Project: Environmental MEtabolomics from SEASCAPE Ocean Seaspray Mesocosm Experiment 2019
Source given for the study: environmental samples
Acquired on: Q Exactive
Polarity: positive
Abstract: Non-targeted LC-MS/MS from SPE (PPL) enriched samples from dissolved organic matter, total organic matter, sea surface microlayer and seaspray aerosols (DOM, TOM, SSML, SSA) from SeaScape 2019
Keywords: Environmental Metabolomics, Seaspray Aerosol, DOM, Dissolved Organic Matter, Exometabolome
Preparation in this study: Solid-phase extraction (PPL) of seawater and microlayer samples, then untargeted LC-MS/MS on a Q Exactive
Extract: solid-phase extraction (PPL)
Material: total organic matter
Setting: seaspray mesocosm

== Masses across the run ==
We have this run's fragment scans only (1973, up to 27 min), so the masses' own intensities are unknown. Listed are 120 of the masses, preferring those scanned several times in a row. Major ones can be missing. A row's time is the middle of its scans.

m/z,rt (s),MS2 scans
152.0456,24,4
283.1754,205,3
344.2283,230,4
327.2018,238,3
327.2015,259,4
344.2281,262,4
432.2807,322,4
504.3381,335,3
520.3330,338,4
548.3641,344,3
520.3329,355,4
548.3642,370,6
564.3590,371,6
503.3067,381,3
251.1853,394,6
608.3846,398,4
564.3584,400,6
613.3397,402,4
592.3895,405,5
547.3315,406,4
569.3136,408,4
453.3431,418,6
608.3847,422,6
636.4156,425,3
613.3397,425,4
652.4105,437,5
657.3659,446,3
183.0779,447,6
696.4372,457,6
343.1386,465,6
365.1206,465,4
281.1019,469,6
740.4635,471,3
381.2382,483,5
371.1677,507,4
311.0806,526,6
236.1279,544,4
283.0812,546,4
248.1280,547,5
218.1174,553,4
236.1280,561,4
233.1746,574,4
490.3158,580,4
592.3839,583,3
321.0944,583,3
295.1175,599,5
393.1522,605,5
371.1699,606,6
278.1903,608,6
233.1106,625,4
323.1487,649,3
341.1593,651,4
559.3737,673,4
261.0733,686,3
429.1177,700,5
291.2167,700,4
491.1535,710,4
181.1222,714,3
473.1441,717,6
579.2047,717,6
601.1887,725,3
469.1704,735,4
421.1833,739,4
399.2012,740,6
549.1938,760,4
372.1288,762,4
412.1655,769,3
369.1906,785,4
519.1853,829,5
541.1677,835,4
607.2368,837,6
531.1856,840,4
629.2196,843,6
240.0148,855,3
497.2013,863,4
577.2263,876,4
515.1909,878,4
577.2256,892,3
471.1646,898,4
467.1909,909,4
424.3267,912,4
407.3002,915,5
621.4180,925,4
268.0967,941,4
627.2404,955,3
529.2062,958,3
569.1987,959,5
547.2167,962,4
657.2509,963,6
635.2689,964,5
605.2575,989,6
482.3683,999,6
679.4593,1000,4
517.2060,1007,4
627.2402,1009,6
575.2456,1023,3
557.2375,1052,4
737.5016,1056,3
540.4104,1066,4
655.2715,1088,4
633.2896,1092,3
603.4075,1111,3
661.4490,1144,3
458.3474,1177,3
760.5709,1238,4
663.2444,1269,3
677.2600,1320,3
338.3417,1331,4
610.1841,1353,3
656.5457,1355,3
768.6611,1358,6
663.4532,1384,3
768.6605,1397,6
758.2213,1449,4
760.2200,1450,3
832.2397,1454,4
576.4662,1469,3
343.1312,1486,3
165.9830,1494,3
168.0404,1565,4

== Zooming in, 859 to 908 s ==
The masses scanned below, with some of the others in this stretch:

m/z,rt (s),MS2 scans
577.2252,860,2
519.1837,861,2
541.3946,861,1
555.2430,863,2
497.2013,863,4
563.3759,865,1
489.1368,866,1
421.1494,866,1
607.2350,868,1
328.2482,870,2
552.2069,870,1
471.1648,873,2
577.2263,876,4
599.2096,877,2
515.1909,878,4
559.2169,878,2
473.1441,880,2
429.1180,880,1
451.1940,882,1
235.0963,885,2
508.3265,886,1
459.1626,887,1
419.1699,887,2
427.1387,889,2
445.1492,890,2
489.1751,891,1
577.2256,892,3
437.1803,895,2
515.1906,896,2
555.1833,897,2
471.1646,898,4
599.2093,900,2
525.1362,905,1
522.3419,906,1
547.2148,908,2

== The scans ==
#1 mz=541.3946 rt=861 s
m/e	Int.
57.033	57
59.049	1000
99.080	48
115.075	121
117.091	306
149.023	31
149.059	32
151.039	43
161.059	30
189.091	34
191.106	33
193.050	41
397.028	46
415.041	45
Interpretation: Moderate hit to PPG (9), CC(O)COC(C)COC(C)COC(C)COC(C)COC(C)COC(C)COC(C)COC(C)CO; C27H56O10 as [M+H]+. The formula is firmer than the structure.
Fragment ions:
  57.033 C3H5O+
  59.049 C3H7O+
  99.080 C6H11O+
  115.075 C6H11O2+
  117.091 C6H13O2+

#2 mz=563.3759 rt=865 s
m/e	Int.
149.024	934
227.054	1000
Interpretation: Elutes with scan 1, and the two masses fit one molecule, C27H56O10, as [M+H]+ there and [M+Na]+ here. That would make the ion C27H56NaO10+.

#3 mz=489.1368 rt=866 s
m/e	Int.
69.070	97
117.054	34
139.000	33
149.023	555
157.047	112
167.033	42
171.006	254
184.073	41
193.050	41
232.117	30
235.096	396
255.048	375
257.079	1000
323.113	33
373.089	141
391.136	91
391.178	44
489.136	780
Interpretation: Likely formula C22H26O11 ([M+Na]+, ion C22H26NaO11+). (p = 0.83).
Fragment ions:
  69.070 C5H9+
  149.023 C8H5O3+
  157.047 C5H10NaO4+
  167.033 C8H7O4+
  193.050 C10H9O4+
  235.096 C13H15O4+
  255.048 C9H12NaO7+
  257.079 C13H14NaO4+
  373.089 C17H18NaO8+
  391.136 C18H24NaO8+ loss of C4H2O3
  489.136 C22H26NaO11+ precursor

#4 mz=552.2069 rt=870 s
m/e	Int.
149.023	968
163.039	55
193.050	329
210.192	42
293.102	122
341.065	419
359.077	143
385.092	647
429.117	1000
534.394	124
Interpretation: Likely formula C26H30O12 ([M+NH4]+, ion C26H34NO12+). Much of the strong signal is not assigned to this ion.

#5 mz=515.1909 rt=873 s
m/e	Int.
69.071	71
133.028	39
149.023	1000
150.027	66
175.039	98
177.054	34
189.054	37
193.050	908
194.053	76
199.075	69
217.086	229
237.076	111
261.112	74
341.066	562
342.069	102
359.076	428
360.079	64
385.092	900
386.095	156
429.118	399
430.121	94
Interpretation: Best ion formula, uncertain: C27H31O10+. (p = 0.55).
Fragment ions:
  69.071 C5H9+
  149.023 C8H5O3+
  175.039 C10H7O3+
  193.050 C10H9O4+
  199.075 C13H11O2+
  217.086 C13H13O3+
  237.076 C12H13O5+
  261.112 C15H17O4+
  341.066 C18H13O7+
  359.076 C18H15O8+
  385.092 C20H17O8+
  429.118 C22H21O9+ loss of C5H10O

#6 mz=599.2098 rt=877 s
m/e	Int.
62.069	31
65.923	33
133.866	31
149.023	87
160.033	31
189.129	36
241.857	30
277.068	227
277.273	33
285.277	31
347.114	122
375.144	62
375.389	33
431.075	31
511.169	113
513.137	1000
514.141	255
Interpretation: Best ion formula, uncertain: C29H36NaO12+. A better scan would help confirm this. (p = 0.79).
Fragment ions:
  149.023 C8H5O3+
  277.068 C12H14NaO6+
  375.144 C20H23O7+
  513.137 C24H26NaO11+ loss of C5H10O

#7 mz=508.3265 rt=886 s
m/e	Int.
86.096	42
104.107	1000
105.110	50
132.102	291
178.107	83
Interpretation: [M+H]+ of C28H45NO7; probably CCC=CCC=CCC=CCC=CCC=CCC(=O)OCC(O)COC(OCC[N+](C)(C)C)C(=O)[O-] or a near isomer. (p = 0.71).
Fragment ions:
  86.096 C5H12N+
  104.107 C5H14NO+
  132.102 C6H14NO2+
  178.107 C7H16NO4+

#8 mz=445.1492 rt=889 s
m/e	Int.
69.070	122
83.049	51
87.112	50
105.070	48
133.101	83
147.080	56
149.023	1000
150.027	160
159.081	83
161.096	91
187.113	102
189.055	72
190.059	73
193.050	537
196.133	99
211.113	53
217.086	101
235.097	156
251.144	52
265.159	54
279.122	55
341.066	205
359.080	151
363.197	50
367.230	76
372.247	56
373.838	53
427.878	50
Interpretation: Likely formula C23H24O9 ([M+H]+, ion C23H25O9+). (p = 0.82).
Fragment ions:
  69.070 C5H9+
  83.049 C5H7O+
  105.070 C8H9+
  133.101 C10H13+
  147.080 C10H11O+
  149.023 C8H5O3+
  159.081 C11H11O+
  161.096 C11H13O+
  189.055 C11H9O3+
  193.050 C10H9O4+
  211.113 C15H15O+
  217.086 C13H13O3+
  235.097 C13H15O4+
  265.159 C19H21O+
  341.066 C18H13O7+

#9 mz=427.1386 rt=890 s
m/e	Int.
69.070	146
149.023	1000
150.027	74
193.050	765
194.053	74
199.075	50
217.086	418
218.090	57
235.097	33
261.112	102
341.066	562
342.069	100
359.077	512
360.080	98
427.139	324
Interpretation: Comes out with scan 8, and together they fit one molecule, C23H24O9, as [M+H]+ there and [M+H-H2O]+ here. So this ion is probably C23H23O8+.
Fragment ions:
  69.070 C5H9+
  149.023 C8H5O3+
  193.050 C10H9O4+
  199.075 C13H11O2+
  217.086 C13H13O3+
  261.112 C15H17O4+
  341.066 C18H13O7+ loss of C5H10O
  359.077 C18H15O8+ loss of C5H8
  427.139 C23H23O8+ precursor

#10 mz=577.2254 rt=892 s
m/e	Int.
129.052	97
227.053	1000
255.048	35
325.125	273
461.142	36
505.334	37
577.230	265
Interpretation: Likely formula C27H38O12 ([M+Na]+, ion C27H38NaO12+). (p = 0.93).
Fragment ions:
  129.052 C4H10NaO3+
  227.053 C8H12NaO6+
  325.125 C14H22NaO7+
  577.230 C27H38NaO12+ precursor

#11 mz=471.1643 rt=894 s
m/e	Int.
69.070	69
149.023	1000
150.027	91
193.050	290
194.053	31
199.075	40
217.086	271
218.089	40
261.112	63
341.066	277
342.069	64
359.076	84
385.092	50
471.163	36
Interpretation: Best ion formula, uncertain: C25H27O9+. Possibly formed in the source. (p = 0.55).
Fragment ions:
  69.070 C5H9+
  149.023 C8H5O3+
  193.050 C10H9O4+
  217.086 C13H13O3+
  261.112 C15H17O4+
  341.066 C18H13O7+
  359.076 C18H15O8+
  385.092 C20H17O8+ loss of C5H10O
  471.163 C25H27O9+ precursor

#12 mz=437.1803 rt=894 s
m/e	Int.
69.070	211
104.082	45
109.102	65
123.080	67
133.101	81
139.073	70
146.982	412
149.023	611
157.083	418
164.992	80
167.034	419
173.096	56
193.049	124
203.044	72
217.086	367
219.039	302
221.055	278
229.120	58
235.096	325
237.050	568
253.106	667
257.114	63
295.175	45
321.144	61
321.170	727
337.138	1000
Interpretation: Best ion formula, uncertain: C22H29O9+. A better scan would help confirm this. (p = 0.84).
Fragment ions:
  69.070 C5H9+
  109.102 C8H13+
  123.080 C8H11O+
  133.101 C10H13+
  149.023 C8H5O3+
  167.034 C8H7O4+
  173.096 C12H13O+
  193.049 C10H9O4+
  217.086 C13H13O3+
  235.096 C13H15O4+
  253.106 C13H17O5+
  321.170 C18H25O5+

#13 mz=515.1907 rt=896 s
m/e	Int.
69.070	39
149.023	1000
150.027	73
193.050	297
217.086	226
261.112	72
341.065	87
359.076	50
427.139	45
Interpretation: Best ion formula, uncertain: C27H31O10+. (p = 0.57).
Fragment ions:
  149.023 C8H5O3+
  193.050 C10H9O4+
  217.086 C13H13O3+
  261.112 C15H17O4+
  341.065 C18H13O7+
  359.076 C18H15O8+
  427.139 C23H23O8+ loss of C4H8O2

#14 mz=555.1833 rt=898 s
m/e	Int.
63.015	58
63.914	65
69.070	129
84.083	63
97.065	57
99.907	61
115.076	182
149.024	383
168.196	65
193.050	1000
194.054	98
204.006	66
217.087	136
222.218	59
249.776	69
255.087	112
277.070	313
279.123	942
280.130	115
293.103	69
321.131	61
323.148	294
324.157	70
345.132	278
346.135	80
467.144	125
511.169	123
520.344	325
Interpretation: Likely formula C27H32O11 ([M+Na]+, ion C27H32NaO11+). (p = 0.80).
Possible structures for C27H32O11 [M+Na]+ (probability):
  CC(C)(COC(=O)c1ccc(C(=O)OCCO)cc1)COC(=O)c1ccc(C(=O)OCCOCCO)cc1 (in silico) 0.17
  other 0.83
Fragment ions:
  69.070 C5H9+
  97.065 C6H9O+
  115.076 C6H11O2+
  149.024 C8H5O3+
  193.050 C10H9O4+
  255.087 C12H15O6+
  277.070 C14H13O6+
  279.123 C15H19O5+
  280.130 C15H20O5+•
  293.103 C15H17O6+
  321.131 C15H22NaO6+
  323.148 C17H23O6+
  345.132 C17H22NaO6+

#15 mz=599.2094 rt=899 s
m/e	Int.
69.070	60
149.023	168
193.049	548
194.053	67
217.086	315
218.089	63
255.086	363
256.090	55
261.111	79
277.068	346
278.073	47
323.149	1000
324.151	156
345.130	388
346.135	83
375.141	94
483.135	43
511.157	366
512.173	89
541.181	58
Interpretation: Likely formula C29H36O12 ([M+Na]+, ion C29H36NaO12+). (p = 0.95).
Possible structures for C29H36O12 [M+Na]+ (probability):
  CC(C)(COC(=O)c1ccc(C(=O)OCCOCCO)cc1)COC(=O)c1ccc(C(=O)OCCOCCO)cc1 (in silico) 0.16
  other 0.84
Fragment ions:
  69.070 C5H9+
  149.023 C8H5O3+
  193.049 C10H9O4+
  217.086 C13H13O3+
  255.086 C12H15O6+
  261.111 C13H18NaO4+
  277.068 C12H14NaO6+
  323.149 C17H23O6+
  345.130 C17H22NaO6+
  375.141 C18H24NaO7+
  511.157 C25H28NaO10+ loss of C4H8O2

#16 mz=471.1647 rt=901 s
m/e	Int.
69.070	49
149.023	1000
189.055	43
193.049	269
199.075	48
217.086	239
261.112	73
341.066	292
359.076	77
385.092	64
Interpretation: Best ion formula, uncertain: C25H27O9+. This ion alone may not settle the call. (p = 0.63).
Fragment ions:
  69.070 C5H9+
  149.023 C8H5O3+
  189.055 C11H9O3+
  193.049 C10H9O4+
  199.075 C13H11O2+
  217.086 C13H13O3+
  261.112 C15H17O4+
  341.066 C18H13O7+
  359.076 C18H15O8+
  385.092 C20H17O8+ loss of C5H10O

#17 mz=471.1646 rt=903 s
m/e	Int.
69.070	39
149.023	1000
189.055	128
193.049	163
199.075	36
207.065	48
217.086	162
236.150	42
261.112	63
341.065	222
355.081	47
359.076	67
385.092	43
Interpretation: Best ion formula, uncertain: C25H27O9+. This ion alone may not settle the call. (p = 0.68).
Fragment ions:
  149.023 C8H5O3+
  189.055 C11H9O3+
  193.049 C10H9O4+
  207.065 C11H11O4+
  217.086 C13H13O3+
  261.112 C15H17O4+
  341.065 C18H13O7+
  355.081 C19H15O7+
  359.076 C18H15O8+
  385.092 C20H17O8+ loss of C5H10O

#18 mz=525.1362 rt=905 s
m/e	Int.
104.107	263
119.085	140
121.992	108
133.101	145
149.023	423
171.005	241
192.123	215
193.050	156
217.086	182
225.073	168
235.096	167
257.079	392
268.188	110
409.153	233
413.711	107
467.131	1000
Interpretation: Likely formula C25H26O11 ([M+Na]+, ion C25H26NaO11+). A better scan would help confirm this. (p = 0.81).
Fragment ions:
  119.085 C9H11+
  133.101 C10H13+
  149.023 C8H5O3+
  193.050 C10H9O4+
  217.086 C13H13O3+
  225.073 C9H14NaO5+
  235.096 C13H15O4+
  257.079 C13H14NaO4+
  467.131 C23H24NaO9+ loss of C2H2O2

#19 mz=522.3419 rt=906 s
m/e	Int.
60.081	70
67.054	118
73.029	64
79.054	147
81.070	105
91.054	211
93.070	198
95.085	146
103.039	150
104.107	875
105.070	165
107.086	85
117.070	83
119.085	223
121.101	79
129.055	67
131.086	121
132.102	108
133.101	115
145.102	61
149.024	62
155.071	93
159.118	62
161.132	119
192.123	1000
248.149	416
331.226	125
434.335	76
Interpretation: Likely formula C29H47NO7 ([M+H]+, ion C29H48NO7+). (p = 0.74).
Fragment ions:
  60.081 C3H10N+
  67.054 C5H7+
  73.029 C3H5O2+
  79.054 C6H7+
  81.070 C6H9+
  91.054 C7H7+
  93.070 C7H9+
  95.085 C7H11+
  103.039 C4H7O3+
  104.107 C5H14NO+
  105.070 C8H9+
  107.086 C8H11+
  117.070 C9H9+
  119.085 C9H11+
  121.101 C9H13+
  129.055 C6H9O3+
  131.086 C10H11+
  132.102 C6H14NO2+
  133.101 C10H13+
  149.024 C8H5O3+
  155.071 C8H11O3+
  161.132 C12H17+
  192.123 C8H18NO4+
  248.149 C11H22NO5+
  331.226 C21H31O3+

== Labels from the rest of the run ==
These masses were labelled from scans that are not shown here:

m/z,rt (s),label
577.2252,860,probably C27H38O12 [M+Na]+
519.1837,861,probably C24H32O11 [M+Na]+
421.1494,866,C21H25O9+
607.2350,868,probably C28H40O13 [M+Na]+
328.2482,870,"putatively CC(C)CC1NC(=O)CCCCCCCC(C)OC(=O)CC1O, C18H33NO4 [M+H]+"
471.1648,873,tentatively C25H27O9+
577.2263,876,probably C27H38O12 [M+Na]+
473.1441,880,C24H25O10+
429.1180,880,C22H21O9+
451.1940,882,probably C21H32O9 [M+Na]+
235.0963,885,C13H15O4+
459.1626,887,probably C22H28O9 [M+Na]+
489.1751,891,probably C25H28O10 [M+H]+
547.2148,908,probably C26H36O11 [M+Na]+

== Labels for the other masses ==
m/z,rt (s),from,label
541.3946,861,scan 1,"tentatively PPG (9) or an isomer, C27H56O10 [M+H]+, usually a lab contaminant"
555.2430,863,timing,probably [M+H]+ of the molecule that gives 577.2252 (C27H38O12)
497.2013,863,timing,probably [M+H]+ of the molecule that gives 519.1837 (C24H32O11)
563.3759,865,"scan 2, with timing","probably [M+Na]+ of the molecule that gives 541.3946 (tentatively PPG (9) or an isomer), usually a lab contaminant"
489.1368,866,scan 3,probably C22H26O11 [M+Na]+
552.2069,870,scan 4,probably C26H30O12 [M+NH4]+ (the spectrum may be mixed)
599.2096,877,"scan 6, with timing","tentatively C29H36NaO12+, though it may just be [M+2Na-H]+ of the molecule that gives 577.2263 (C27H38O12)"
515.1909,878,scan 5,tentatively C27H31O10+
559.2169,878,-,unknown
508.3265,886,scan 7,"likely CCC=CCC=CCC=CCC=CCC=CCC(=O)OCC(O)COC(OCC[N+](C)(C)C)C(=O)[O-] or an isomer, C28H45NO7 [M+H]+"
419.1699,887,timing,probably [M+H-H2O]+ of the molecule that gives 459.1626 (C22H28O9)
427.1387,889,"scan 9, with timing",probably [M+H-H2O]+ of the molecule that gives 445.1492 (C23H24O9)
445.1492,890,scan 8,probably C23H24O9 [M+H]+
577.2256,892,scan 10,probably C27H38O12 [M+Na]+
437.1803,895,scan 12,tentatively C22H29O9+
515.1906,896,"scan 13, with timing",probably [M+H-H2O]+ of the molecule that gives 555.1833 (C27H32O11)
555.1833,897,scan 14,probably C27H32O11 [M+Na]+
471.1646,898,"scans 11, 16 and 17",tentatively C25H27O9+
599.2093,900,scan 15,probably C29H36O12 [M+Na]+
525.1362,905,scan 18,probably C25H26O11 [M+Na]+
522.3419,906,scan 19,probably C29H47NO7 [M+H]+

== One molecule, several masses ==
- At 860 s, 2 masses probably come from one molecule, C27H38O12: 577.2252 [M+Na]+ and 555.2430 [M+H]+.
- At 861 s, 2 masses probably come from one molecule, C24H32O11: 519.1837 [M+Na]+ and 497.2013 [M+H]+.
- At 861 s, 2 masses probably come from one molecule, tentatively PPG (9) or an isomer (C27H56O10), usually a lab contaminant: 541.3946 [M+H]+ and 563.3759 [M+Na]+.
- At 887 s, 2 masses probably come from one molecule, C22H28O9: 459.1626 [M+Na]+ and 419.1699 [M+H-H2O]+.
- At 890 s, 2 masses probably come from one molecule, C23H24O9: 445.1492 [M+H]+ and 427.1387 [M+H-H2O]+.
- At 897 s, 2 masses probably come from one molecule, C27H32O11: 555.1833 [M+Na]+ and 515.1906 [M+H-H2O]+.